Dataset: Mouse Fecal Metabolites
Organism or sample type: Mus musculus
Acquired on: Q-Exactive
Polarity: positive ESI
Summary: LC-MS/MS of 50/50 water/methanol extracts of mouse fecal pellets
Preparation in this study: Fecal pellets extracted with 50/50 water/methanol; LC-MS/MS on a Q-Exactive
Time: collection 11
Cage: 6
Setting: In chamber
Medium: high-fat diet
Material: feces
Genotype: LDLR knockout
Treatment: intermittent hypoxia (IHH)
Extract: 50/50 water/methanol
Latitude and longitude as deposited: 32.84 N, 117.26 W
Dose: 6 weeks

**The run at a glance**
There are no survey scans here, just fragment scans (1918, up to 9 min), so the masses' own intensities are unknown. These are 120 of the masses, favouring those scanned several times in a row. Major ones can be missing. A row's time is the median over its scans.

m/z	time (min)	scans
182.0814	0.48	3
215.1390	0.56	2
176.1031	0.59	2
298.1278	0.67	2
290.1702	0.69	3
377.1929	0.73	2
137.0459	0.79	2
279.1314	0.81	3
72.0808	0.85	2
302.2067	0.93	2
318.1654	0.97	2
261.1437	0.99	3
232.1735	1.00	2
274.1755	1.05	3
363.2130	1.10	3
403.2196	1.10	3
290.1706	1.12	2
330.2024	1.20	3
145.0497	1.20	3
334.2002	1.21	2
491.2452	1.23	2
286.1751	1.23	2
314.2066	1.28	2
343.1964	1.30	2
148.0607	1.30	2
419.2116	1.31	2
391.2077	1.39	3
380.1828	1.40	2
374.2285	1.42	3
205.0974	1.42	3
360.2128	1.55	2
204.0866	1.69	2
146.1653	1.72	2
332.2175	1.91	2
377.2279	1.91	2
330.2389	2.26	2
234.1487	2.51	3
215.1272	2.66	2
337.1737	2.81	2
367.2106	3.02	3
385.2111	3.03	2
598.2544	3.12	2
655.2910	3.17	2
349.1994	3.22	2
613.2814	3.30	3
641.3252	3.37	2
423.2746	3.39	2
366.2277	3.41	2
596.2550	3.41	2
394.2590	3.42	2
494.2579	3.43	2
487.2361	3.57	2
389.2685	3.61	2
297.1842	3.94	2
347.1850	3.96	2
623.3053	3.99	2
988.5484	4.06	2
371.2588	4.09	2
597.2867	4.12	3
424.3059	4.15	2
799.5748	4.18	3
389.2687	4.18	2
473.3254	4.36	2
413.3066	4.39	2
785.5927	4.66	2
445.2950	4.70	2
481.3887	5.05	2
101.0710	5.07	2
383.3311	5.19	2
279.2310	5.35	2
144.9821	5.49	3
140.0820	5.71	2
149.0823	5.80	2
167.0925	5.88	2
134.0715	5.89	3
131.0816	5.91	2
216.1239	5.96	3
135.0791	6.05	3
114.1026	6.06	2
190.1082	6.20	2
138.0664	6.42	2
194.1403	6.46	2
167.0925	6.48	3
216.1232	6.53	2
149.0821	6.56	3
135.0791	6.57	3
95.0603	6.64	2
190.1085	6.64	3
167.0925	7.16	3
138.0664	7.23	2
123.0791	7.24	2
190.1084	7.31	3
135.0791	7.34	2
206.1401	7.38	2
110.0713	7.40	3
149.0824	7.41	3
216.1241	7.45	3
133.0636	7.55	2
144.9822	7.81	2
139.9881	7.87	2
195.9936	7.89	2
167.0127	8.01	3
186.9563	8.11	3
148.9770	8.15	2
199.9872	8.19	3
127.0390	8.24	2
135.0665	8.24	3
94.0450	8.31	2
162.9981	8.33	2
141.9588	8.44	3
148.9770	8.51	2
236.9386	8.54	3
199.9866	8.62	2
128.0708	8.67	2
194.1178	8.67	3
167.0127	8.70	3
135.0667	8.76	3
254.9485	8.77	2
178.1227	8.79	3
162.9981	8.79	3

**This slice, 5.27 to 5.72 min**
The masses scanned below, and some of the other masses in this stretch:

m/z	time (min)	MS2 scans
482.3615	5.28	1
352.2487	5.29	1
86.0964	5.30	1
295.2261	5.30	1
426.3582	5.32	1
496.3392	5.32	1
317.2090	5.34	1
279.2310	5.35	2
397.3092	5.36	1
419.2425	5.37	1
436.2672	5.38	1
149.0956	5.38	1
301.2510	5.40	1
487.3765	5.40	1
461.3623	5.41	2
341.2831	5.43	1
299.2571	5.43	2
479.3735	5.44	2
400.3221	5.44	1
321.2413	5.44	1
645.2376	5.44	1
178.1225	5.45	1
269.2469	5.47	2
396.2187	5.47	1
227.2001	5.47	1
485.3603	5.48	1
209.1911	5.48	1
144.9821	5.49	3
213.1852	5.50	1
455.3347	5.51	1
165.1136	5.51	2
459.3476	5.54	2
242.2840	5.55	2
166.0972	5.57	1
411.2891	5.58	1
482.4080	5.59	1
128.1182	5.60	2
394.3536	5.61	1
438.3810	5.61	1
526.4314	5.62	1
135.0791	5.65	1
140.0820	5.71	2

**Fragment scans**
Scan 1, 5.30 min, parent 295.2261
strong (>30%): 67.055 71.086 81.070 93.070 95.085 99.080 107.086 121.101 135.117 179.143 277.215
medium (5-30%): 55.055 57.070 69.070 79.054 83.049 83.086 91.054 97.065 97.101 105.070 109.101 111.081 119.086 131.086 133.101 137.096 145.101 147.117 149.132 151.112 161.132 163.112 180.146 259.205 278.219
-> Lipid FA 18:3;O (C18H30O3, [M+H]+), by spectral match. Belongs to fatty acid.
Peaks:
- 277.215: C18H29O2+ (H2O lost)
- 179.143: C12H19O+
- 163.112: C11H15O+
- 161.132: C12H17+
- 151.112: C10H15O+
- 149.132: C11H17+
- 147.117: C11H15+
- 145.101: C11H13+
- 137.096: C9H13O+
- 135.117: C10H15+
- 133.101: C10H13+
- 131.086: C10H11+
- 121.101: C9H13+
- 119.086: C9H11+
- 109.101: C8H13+
- 107.086: C8H11+
- 105.070: C8H9+
- 99.080: C6H11O+
- 97.101: C7H13+
- 97.065: C6H9O+
- 95.085: C7H11+
- 93.070: C7H9+
- 91.054: C7H7+
- 83.086: C6H11+
- 83.049: C5H7O+
- 81.070: C6H9+
- 79.054: C6H7+
- 71.086: C5H11+
- 69.070: C5H9+
- 67.055: C5H7+
- 57.070: C4H9+
- 55.055: C4H7+

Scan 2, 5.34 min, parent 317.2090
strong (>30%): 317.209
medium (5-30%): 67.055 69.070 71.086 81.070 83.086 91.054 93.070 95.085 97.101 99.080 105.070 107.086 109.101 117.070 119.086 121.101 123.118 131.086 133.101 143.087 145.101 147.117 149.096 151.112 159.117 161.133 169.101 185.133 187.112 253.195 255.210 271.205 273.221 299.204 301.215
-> Appears at about the same time as scan 1, and together they fit one molecule, C18H30O3, as [M+H]+ there and [M+Na]+ here. So this ion is probably C18H30NaO3+.
Peaks:
- 317.209: precursor
- 273.221: C17H30NaO+ (CO2 lost)
- 271.205: C17H28NaO+ (CH2O2 lost)
- 169.101: C13H13+
- 161.133: C12H17+
- 159.117: C12H15+
- 151.112: C10H15O+
- 149.096: C10H13O+
- 147.117: C11H15+
- 145.101: C11H13+
- 133.101: C10H13+
- 131.086: C10H11+
- 121.101: C9H13+
- 119.086: C9H11+
- 117.070: C9H9+
- 109.101: C8H13+
- 107.086: C8H11+
- 105.070: C8H9+
- 99.080: C6H11O+
- 97.101: C7H13+
- 95.085: C7H11+
- 93.070: C7H9+
- 91.054: C7H7+
- 83.086: C6H11+
- 81.070: C6H9+
- 71.086: C5H11+
- 69.070: C5H9+
- 67.055: C5H7+

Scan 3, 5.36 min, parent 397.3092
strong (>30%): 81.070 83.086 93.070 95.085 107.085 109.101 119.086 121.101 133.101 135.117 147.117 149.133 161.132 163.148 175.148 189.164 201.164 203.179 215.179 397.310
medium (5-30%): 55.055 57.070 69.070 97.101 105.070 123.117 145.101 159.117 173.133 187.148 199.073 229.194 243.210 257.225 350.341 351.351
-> Ion formula C27H41O2+; adduct and structure open. (p = 1.00). Likely class: Steroids and steroid derivatives.
Peaks:
- 397.310: precursor
- 257.225: C19H29+
- 243.210: C18H27+
- 229.194: C17H25+
- 215.179: C16H23+
- 203.179: C15H23+
- 201.164: C15H21+
- 189.164: C14H21+
- 187.148: C14H19+
- 175.148: C13H19+
- 173.133: C13H17+
- 163.148: C12H19+
- 161.132: C12H17+
- 159.117: C12H15+
- 149.133: C11H17+
- 147.117: C11H15+
- 145.101: C11H13+
- 135.117: C10H15+
- 133.101: C10H13+
- 123.117: C9H15+
- 121.101: C9H13+
- 119.086: C9H11+
- 109.101: C8H13+
- 107.085: C8H11+
- 105.070: C8H9+
- 97.101: C7H13+
- 95.085: C7H11+
- 93.070: C7H9+
- 83.086: C6H11+
- 81.070: C6H9+
- 69.070: C5H9+
- 57.070: C4H9+
- 55.055: C4H7+

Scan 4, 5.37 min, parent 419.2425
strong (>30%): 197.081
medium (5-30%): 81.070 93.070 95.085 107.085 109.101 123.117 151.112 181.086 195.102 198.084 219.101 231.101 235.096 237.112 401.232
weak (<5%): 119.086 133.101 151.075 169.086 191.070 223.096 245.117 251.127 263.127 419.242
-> Ion formula C24H35O6+; adduct and structure open. (p = 0.99). Likely class: Prenol lipids.
Peaks:
- 419.242: precursor
- 401.232: C24H33O5+ (H2O lost)
- 237.112: C13H17O4+
- 235.096: C13H15O4+
- 231.101: C14H15O3+
- 219.101: C13H15O3+
- 197.081: C10H13O4+
- 195.102: C11H15O3+
- 181.086: C10H13O3+
- 169.086: C9H13O3+
- 151.112: C10H15O+
- 151.075: C9H11O2+
- 133.101: C10H13+
- 123.117: C9H15+
- 109.101: C8H13+
- 107.085: C8H11+
- 95.085: C7H11+
- 93.070: C7H9+
- 81.070: C6H9+

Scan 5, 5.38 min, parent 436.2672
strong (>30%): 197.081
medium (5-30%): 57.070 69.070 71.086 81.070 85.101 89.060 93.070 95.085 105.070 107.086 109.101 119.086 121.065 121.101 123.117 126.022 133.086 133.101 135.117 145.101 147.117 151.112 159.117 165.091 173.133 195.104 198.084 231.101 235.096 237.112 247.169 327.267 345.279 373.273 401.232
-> Likely formula C24H34O6 ([M+NH4]+, ion C24H38NO6+). (p = 0.75).
Peaks:
- 401.232: C24H33O5+ (H2O + NH3 lost)
- 345.279: C23H37O2+ (CHNO4 lost)
- 327.267: C23H35O+
- 247.169: C16H23O2+
- 237.112: C13H17O4+
- 235.096: C13H15O4+
- 231.101: C14H15O3+
- 197.081: C10H13O4+
- 173.133: C13H17+
- 165.091: C10H13O2+
- 159.117: C12H15+
- 151.112: C10H15O+
- 147.117: C11H15+
- 145.101: C11H13+
- 135.117: C10H15+
- 133.101: C10H13+
- 123.117: C9H15+
- 121.101: C9H13+
- 121.065: C8H9O+
- 119.086: C9H11+
- 109.101: C8H13+
- 107.086: C8H11+
- 105.070: C8H9+
- 95.085: C7H11+
- 93.070: C7H9+
- 85.101: C6H13+
- 81.070: C6H9+
- 71.086: C5H11+
- 69.070: C5H9+
- 57.070: C4H9+

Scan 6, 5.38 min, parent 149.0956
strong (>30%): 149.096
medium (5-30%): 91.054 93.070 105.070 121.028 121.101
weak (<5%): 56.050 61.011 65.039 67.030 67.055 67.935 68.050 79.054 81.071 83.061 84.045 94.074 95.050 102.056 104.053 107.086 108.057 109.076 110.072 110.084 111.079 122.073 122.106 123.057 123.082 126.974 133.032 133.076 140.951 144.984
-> Ion formula C10H13O+; adduct and structure open. Possibly formed in the source. (p = 1.00).
Peaks:
- 149.096: precursor
- 121.101: C9H13+ (CO lost)
- 107.086: C8H11+ (C2H2O lost)
- 105.070: C8H9+ (C2H4O lost)
- 95.050: C6H7O+ (C4H6 lost)
- 93.070: C7H9+ (C3H4O lost)
- 91.054: C7H7+ (C3H6O lost)
- 81.071: C6H9+ (C4H4O lost)
- 79.054: C6H7+ (C4H6O lost)
- 67.055: C5H7+ (C5H6O lost)
- 65.039: C5H5+ (C5H8O lost)

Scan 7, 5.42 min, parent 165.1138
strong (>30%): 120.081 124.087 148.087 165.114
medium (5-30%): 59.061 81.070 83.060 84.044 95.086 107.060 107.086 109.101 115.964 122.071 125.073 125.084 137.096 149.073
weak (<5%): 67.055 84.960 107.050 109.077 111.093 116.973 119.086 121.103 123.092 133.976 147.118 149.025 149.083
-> Ion formula C8H13N4+; adduct and structure open. (p = 1.00).
Peaks:
- 165.114: precursor
- 148.087: C8H10N3+ (NH3 lost)
- 124.087: C6H10N3+ (C2H3N lost)
- 123.092: C7H11N2+ (CH2N2 lost)
- 122.071: C6H8N3+ (C2H5N lost)
- 107.060: C6H7N2+ (C2H6N2 lost)
- 83.060: C4H7N2+ (C4H6N2 lost)
- 81.070: C6H9+ (C2H4N4 lost)
- 59.061: C2H7N2+

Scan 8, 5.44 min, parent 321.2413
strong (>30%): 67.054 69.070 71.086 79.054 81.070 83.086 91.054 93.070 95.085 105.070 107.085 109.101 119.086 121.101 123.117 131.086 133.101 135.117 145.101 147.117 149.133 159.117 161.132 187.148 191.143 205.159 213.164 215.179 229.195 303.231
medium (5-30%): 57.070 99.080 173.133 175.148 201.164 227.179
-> Ion formula C20H33O3+; adduct and structure open. (p = 1.00).
Ranked candidates for C20H32O3 [M+H]+:
- 0.07 CC1(C(=O)O)CCCC2(C)C3CCC4CC3(CCC12)CC4CO
- 0.04 C=C(C)C1CCC23CCC(CC2C1(C)CCC(=O)O)C(C)(O)C3
- 0.03 CC1(O)CC23CCC4C(C)(C(=O)O)CCCC4(C)C2CCC1C3
- 0.86 something else
Peaks:
- 303.231: C20H31O2+ (H2O lost)
- 229.195: C17H25+ (C3H8O3 lost)
- 227.179: C17H23+
- 215.179: C16H23+
- 205.159: C14H21O+
- 201.164: C15H21+
- 191.143: C13H19O+
- 187.148: C14H19+
- 175.148: C13H19+
- 173.133: C13H17+
- 161.132: C12H17+
- 159.117: C12H15+
- 149.133: C11H17+
- 147.117: C11H15+
- 145.101: C11H13+
- 135.117: C10H15+
- 133.101: C10H13+
- 131.086: C10H11+
- 123.117: C9H15+
- 121.101: C9H13+
- 119.086: C9H11+
- 109.101: C8H13+
- 107.085: C8H11+
- 105.070: C8H9+
- 99.080: C6H11O+
- 95.085: C7H11+
- 93.070: C7H9+
- 91.054: C7H7+
- 83.086: C6H11+
- 81.070: C6H9+
- 79.054: C6H7+
- 71.086: C5H11+
- 69.070: C5H9+
- 67.054: C5H7+
- 57.070: C4H9+

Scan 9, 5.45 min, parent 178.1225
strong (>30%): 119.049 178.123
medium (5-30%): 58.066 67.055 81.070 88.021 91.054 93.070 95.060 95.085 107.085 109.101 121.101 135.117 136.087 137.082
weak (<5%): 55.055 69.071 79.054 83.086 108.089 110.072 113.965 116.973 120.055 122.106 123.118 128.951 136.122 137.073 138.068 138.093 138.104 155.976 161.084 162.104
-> Ion formula C11H16NO+; adduct and structure open. (p = 0.98).
Ranked candidates for C11H16NO [M]+:
- 0.32 (2-formylphenyl)methyl-trimethylazanium, C[N+](C)(C)Cc1ccccc1C=O
- 0.18 trimethyl(phenacyl)azanium, C[N+](C)(C)CC(=O)c1ccccc1
- 0.16 (3-formylphenyl)methyl-trimethylazanium, C[N+](C)(C)Cc1cccc(C=O)c1
- 0.05 (4-formylphenyl)methyl-trimethylazanium, C[N+](C)(C)Cc1ccc(C=O)cc1
- 0.29 something else
Peaks:
- 178.123: precursor
- 136.087: C9H12O+•
- 135.117: C10H15+ (HNCO lost)
- 121.101: C9H13+ (C2H3NO lost)
- 119.049: C8H7O+ (C3H9N lost)
- 109.101: C8H13+ (C3H3NO lost)
- 107.085: C8H11+ (C3H5NO lost)
- 95.085: C7H11+ (C4H5NO lost)
- 93.070: C7H9+ (C4H7NO lost)
- 91.054: C7H7+ (C4H9NO lost)
- 83.086: C6H11+ (C5H5NO lost)
- 81.070: C6H9+ (C5H7NO lost)
- 79.054: C6H7+ (C5H9NO lost)
- 69.071: C5H9+
- 67.055: C5H7+
- 58.066: C3H8N+
- 55.055: C4H7+

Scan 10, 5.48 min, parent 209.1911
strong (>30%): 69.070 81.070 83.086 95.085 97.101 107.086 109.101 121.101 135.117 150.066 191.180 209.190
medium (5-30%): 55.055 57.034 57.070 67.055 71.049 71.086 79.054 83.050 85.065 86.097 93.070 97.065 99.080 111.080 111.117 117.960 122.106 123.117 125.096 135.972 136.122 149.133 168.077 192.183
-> Ion formula C14H25O+; adduct and structure open. (p = 0.95). Likely class: Fatty Acyls. A better scan would help confirm this.
Peaks:
- 209.190: precursor
- 191.180: C14H23+ (H2O lost)
- 149.133: C11H17+ (C3H8O lost)
- 135.117: C10H15+ (C4H10O lost)
- 125.096: C8H13O+ (C6H12 lost)
- 123.117: C9H15+ (C5H10O lost)
- 121.101: C9H13+ (C5H12O lost)
- 111.117: C8H15+ (C6H10O lost)
- 111.080: C7H11O+ (C7H14 lost)
- 109.101: C8H13+
- 107.086: C8H11+
- 99.080: C6H11O+
- 97.101: C7H13+
- 97.065: C6H9O+
- 95.085: C7H11+
- 93.070: C7H9+
- 85.065: C5H9O+
- 83.086: C6H11+
- 83.050: C5H7O+
- 81.070: C6H9+
- 79.054: C6H7+
- 71.086: C5H11+
- 71.049: C4H7O+
- 69.070: C5H9+
- 67.055: C5H7+
- 57.070: C4H9+
- 57.034: C3H5O+
- 55.055: C4H7+

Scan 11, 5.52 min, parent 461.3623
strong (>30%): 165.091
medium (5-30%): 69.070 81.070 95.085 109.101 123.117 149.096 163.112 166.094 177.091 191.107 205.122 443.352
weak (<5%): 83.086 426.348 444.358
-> Ion formula C29H49O4+; adduct and structure open. (p = 1.00). Likely class: Prenol lipids.
Peaks:
- 443.352: C29H47O3+ (H2O lost)
- 205.122: C13H17O2+
- 191.107: C12H15O2+
- 177.091: C11H13O2+
- 165.091: C10H13O2+
- 163.112: C11H15O+
- 149.096: C10H13O+
- 123.117: C9H15+
- 109.101: C8H13+
- 95.085: C7H11+
- 81.070: C6H9+
- 69.070: C5H9+

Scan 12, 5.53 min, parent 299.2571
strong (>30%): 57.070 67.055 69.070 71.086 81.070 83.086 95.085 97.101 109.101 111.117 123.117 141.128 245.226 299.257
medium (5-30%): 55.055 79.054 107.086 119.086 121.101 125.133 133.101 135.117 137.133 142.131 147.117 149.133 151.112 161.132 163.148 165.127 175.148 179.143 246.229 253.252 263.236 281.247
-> Ion formula C18H35O3+; adduct and structure open. (p = 1.00). Likely class: Fatty Acyls.
Peaks:
- 299.257: precursor
- 281.247: C18H33O2+ (H2O lost)
- 263.236: C18H31O+ (2 H2O lost)
- 253.252: C17H33O+ (CH2O2 lost)
- 245.226: C18H29+ (3 H2O lost)
- 163.148: C12H19+
- 161.132: C12H17+
- 151.112: C10H15O+
- 149.133: C11H17+
- 147.117: C11H15+
- 141.128: C9H17O+
- 137.133: C10H17+
- 135.117: C10H15+
- 133.101: C10H13+
- 125.133: C9H17+
- 123.117: C9H15+
- 121.101: C9H13+
- 119.086: C9H11+
- 111.117: C8H15+
- 109.101: C8H13+
- 107.086: C8H11+
- 97.101: C7H13+
- 95.085: C7H11+
- 83.086: C6H11+
- 81.070: C6H9+
- 79.054: C6H7+
- 71.086: C5H11+
- 69.070: C5H9+
- 67.055: C5H7+
- 57.070: C4H9+
- 55.055: C4H7+

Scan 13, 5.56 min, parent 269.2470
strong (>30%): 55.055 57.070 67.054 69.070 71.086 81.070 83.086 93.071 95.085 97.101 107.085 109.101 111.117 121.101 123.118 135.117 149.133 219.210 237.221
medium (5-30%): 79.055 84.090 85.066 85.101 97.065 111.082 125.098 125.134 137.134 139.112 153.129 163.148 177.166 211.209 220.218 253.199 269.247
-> Ion formula C17H33O2+; adduct and structure open. (p = 1.00). Likely class: Fatty Acyls.
Ranked candidates for C17H34O3 [M+H-H2O]+:
- 0.07 methyl 7-hydroxyhexadecanoate, CCCCCCCCCC(O)CCCCCC(=O)OC
- 0.07 methyl 10-hydroxyhexadecanoate, CCCCCCC(O)CCCCCCCCC(=O)OC
- 0.06 methyl 8-hydroxyhexadecanoate, CCCCCCCCC(O)CCCCCCC(=O)OC
- 0.05 methyl 6-hydroxyhexadecanoate, CCCCCCCCCCC(O)CCCCC(=O)OC
- 0.03 methyl 9-hydroxyhexadecanoate, CCCCCCCC(O)CCCCCCCC(=O)OC
- 0.72 something else
Peaks:
- 269.247: precursor
- 237.221: C16H29O+ (CH4O lost)
- 219.210: C16H27+
- 139.112: C9H15O+
- 135.117: C10H15+
- 121.101: C9H13+
- 111.117: C8H15+
- 109.101: C8H13+
- 107.085: C8H11+
- 97.101: C7H13+
- 97.065: C6H9O+
- 95.085: C7H11+
- 93.071: C7H9+
- 85.101: C6H13+
- 85.066: C5H9O+
- 83.086: C6H11+
- 81.070: C6H9+
- 79.055: C6H7+
- 71.086: C5H11+
- 69.070: C5H9+
- 67.054: C5H7+
- 57.070: C4H9+
- 55.055: C4H7+

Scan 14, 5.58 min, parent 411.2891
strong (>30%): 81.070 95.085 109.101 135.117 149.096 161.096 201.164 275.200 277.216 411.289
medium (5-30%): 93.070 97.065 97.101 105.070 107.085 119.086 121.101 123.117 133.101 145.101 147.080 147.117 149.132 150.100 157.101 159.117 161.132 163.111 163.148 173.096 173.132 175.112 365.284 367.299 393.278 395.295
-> Ion formula C27H39O3+; adduct and structure open. (p = 0.99).
Peaks:
- 411.289: precursor
- 393.278: C27H37O2+ (H2O lost)
- 367.299: C26H39O+ (CO2 lost)
- 365.284: C26H37O+ (CH2O2 lost)
- 277.216: C18H29O2+
- 275.200: C18H27O2+
- 201.164: C15H21+
- 175.112: C12H15O+
- 173.132: C13H17+
- 173.096: C12H13O+
- 163.148: C12H19+
- 163.111: C11H15O+
- 161.132: C12H17+
- 161.096: C11H13O+
- 159.117: C12H15+
- 157.101: C12H13+
- 149.132: C11H17+
- 149.096: C10H13O+
- 147.117: C11H15+
- 147.080: C10H11O+
- 145.101: C11H13+
- 135.117: C10H15+
- 133.101: C10H13+
- 123.117: C9H15+
- 121.101: C9H13+
- 119.086: C9H11+
- 109.101: C8H13+
- 107.085: C8H11+
- 105.070: C8H9+
- 97.101: C7H13+
- 97.065: C6H9O+
- 95.085: C7H11+
- 93.070: C7H9+
- 81.070: C6H9+

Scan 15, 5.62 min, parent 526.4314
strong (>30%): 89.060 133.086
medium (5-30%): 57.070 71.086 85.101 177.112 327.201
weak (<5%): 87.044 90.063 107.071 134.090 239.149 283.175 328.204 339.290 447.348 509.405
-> Likely formula C27H56O8 ([M+NH4]+, ion C27H60NO8+). (p = 0.96). Likely class: Organooxygen compounds.
Ranked candidates for C27H56O8 [M+NH4]+:
- 0.19 CCCCCCCCCCCCCOCCOCCOCCOCCOCCOCCOCCO
- 0.10 CCCCCCCCCCCC(C)OCCOCCOCCOCCOCCOCCOCCO (in silico)
- 0.71 something else
Peaks:
- 327.201: C14H31O8+
- 87.044: C4H7O2+
- 85.101: C6H13+
- 71.086: C5H11+
- 57.070: C4H9+

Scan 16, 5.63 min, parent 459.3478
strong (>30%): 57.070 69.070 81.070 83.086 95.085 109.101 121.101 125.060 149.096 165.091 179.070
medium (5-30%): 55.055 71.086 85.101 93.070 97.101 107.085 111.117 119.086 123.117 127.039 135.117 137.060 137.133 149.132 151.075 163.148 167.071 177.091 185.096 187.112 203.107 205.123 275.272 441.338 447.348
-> Ion formula C29H47O4+; adduct and structure open. (p = 1.00). Likely class: Prenol lipids.
Peaks:
- 441.338: C29H45O3+ (H2O lost)
- 275.272: C20H35+
- 205.123: C13H17O2+
- 203.107: C13H15O2+
- 187.112: C13H15O+
- 185.096: C13H13O+
- 179.070: C10H11O3+
- 177.091: C11H13O2+
- 167.071: C9H11O3+
- 165.091: C10H13O2+
- 163.148: C12H19+
- 151.075: C9H11O2+
- 149.132: C11H17+
- 149.096: C10H13O+
- 137.133: C10H17+
- 137.060: C8H9O2+
- 135.117: C10H15+
- 127.039: C6H7O3+
- 125.060: C7H9O2+
- 123.117: C9H15+
- 121.101: C9H13+
- 119.086: C9H11+
- 111.117: C8H15+
- 109.101: C8H13+
- 107.085: C8H11+
- 97.101: C7H13+
- 95.085: C7H11+
- 93.070: C7H9+
- 85.101: C6H13+
- 83.086: C6H11+
- 81.070: C6H9+
- 71.086: C5H11+
- 69.070: C5H9+
- 57.070: C4H9+
- 55.055: C4H7+

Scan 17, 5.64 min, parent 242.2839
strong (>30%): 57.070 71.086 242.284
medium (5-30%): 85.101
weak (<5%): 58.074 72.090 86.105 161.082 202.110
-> Ion formula C16H36N+; adduct and structure open. (p = 1.00). Likely class: Organonitrogen compounds.
Peaks:
- 242.284: precursor
- 85.101: C6H13+
- 71.086: C5H11+
- 57.070: C4H9+

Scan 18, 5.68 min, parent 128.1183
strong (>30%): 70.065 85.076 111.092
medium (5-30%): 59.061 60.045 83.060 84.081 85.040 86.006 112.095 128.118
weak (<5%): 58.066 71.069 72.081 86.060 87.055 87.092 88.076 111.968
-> Ion formula C6H14N3+; adduct and structure open. (p = 1.00).
Ranked candidates for C6H13N3 [M+H]+:
- 0.10 2-(2-methyl-4,5-dihydroimidazol-1-yl)ethanamine, CC1=NCCN1CCN
- 0.90 something else
Peaks:
- 128.118: precursor
- 111.092: C6H11N2+ (NH3 lost)
- 87.092: C4H11N2+ (C2H3N lost)
- 85.076: C4H9N2+ (C2H5N lost)
- 84.081: C5H10N+ (CH4N2 lost)
- 83.060: C4H7N2+ (C2H7N lost)
- 72.081: C4H10N+ (C2H4N2 lost)
- 70.065: C4H8N+ (C2H6N2 lost)
- 59.061: C2H7N2+ (C4H7N lost)

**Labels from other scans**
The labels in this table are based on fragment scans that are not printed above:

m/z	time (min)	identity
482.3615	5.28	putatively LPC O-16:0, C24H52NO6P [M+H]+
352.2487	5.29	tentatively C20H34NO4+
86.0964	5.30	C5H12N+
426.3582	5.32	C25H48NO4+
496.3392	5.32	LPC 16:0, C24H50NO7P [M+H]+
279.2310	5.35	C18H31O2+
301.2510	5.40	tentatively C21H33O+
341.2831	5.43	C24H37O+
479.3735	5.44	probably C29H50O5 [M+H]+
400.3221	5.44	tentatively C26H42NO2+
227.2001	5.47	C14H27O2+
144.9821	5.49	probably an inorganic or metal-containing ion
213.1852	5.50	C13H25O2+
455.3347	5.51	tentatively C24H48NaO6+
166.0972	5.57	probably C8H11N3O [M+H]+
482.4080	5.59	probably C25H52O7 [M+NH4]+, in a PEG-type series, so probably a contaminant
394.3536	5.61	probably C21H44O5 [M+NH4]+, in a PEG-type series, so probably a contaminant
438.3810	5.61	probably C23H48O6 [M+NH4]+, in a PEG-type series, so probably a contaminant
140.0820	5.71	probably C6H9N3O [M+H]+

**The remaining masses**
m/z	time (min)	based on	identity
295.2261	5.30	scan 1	putatively FA 18:3;O, C18H30O3 [M+H]+
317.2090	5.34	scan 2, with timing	probably [M+Na]+ of the molecule that gives 295.2261 (putatively FA 18:3;O)
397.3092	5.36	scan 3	C27H41O2+
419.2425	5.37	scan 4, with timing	probably [M+H]+ of the molecule that gives 436.2672 (C24H34O6)
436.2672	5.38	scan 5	probably C24H34O6 [M+NH4]+
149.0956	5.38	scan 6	C10H13O+
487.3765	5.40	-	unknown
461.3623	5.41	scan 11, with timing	probably [M+H-H2O]+ of the molecule that gives 479.3735 (C29H50O5)
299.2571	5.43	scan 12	C18H35O3+
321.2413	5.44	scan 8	C20H33O3+
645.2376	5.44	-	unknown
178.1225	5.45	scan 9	C11H16NO+
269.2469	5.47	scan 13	C17H33O2+
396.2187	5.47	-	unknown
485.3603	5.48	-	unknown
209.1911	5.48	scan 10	probably C14H25O+
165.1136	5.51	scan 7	C8H13N4+
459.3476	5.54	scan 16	C29H47O4+
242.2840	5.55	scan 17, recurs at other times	C16H36N+ (perhaps background, or a peak's tail)
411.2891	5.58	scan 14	C27H39O3+
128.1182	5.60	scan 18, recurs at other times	C6H14N3+ (perhaps background, or a peak's tail)
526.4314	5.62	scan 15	probably C27H56O8 [M+NH4]+, in a PEG-type series, so probably a contaminant
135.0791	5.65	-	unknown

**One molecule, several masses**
- At 5.30 min, 2 masses probably come from one molecule, putatively FA 18:3;O (C18H30O3): 295.2261 [M+H]+ and 317.2090 [M+Na]+.
- At 5.38 min, 2 masses probably come from one molecule, C24H34O6: 436.2672 [M+NH4]+ and 419.2425 [M+H]+.
- At 5.44 min, 2 masses probably come from one molecule, C29H50O5: 479.3735 [M+H]+ and 461.3623 [M+H-H2O]+.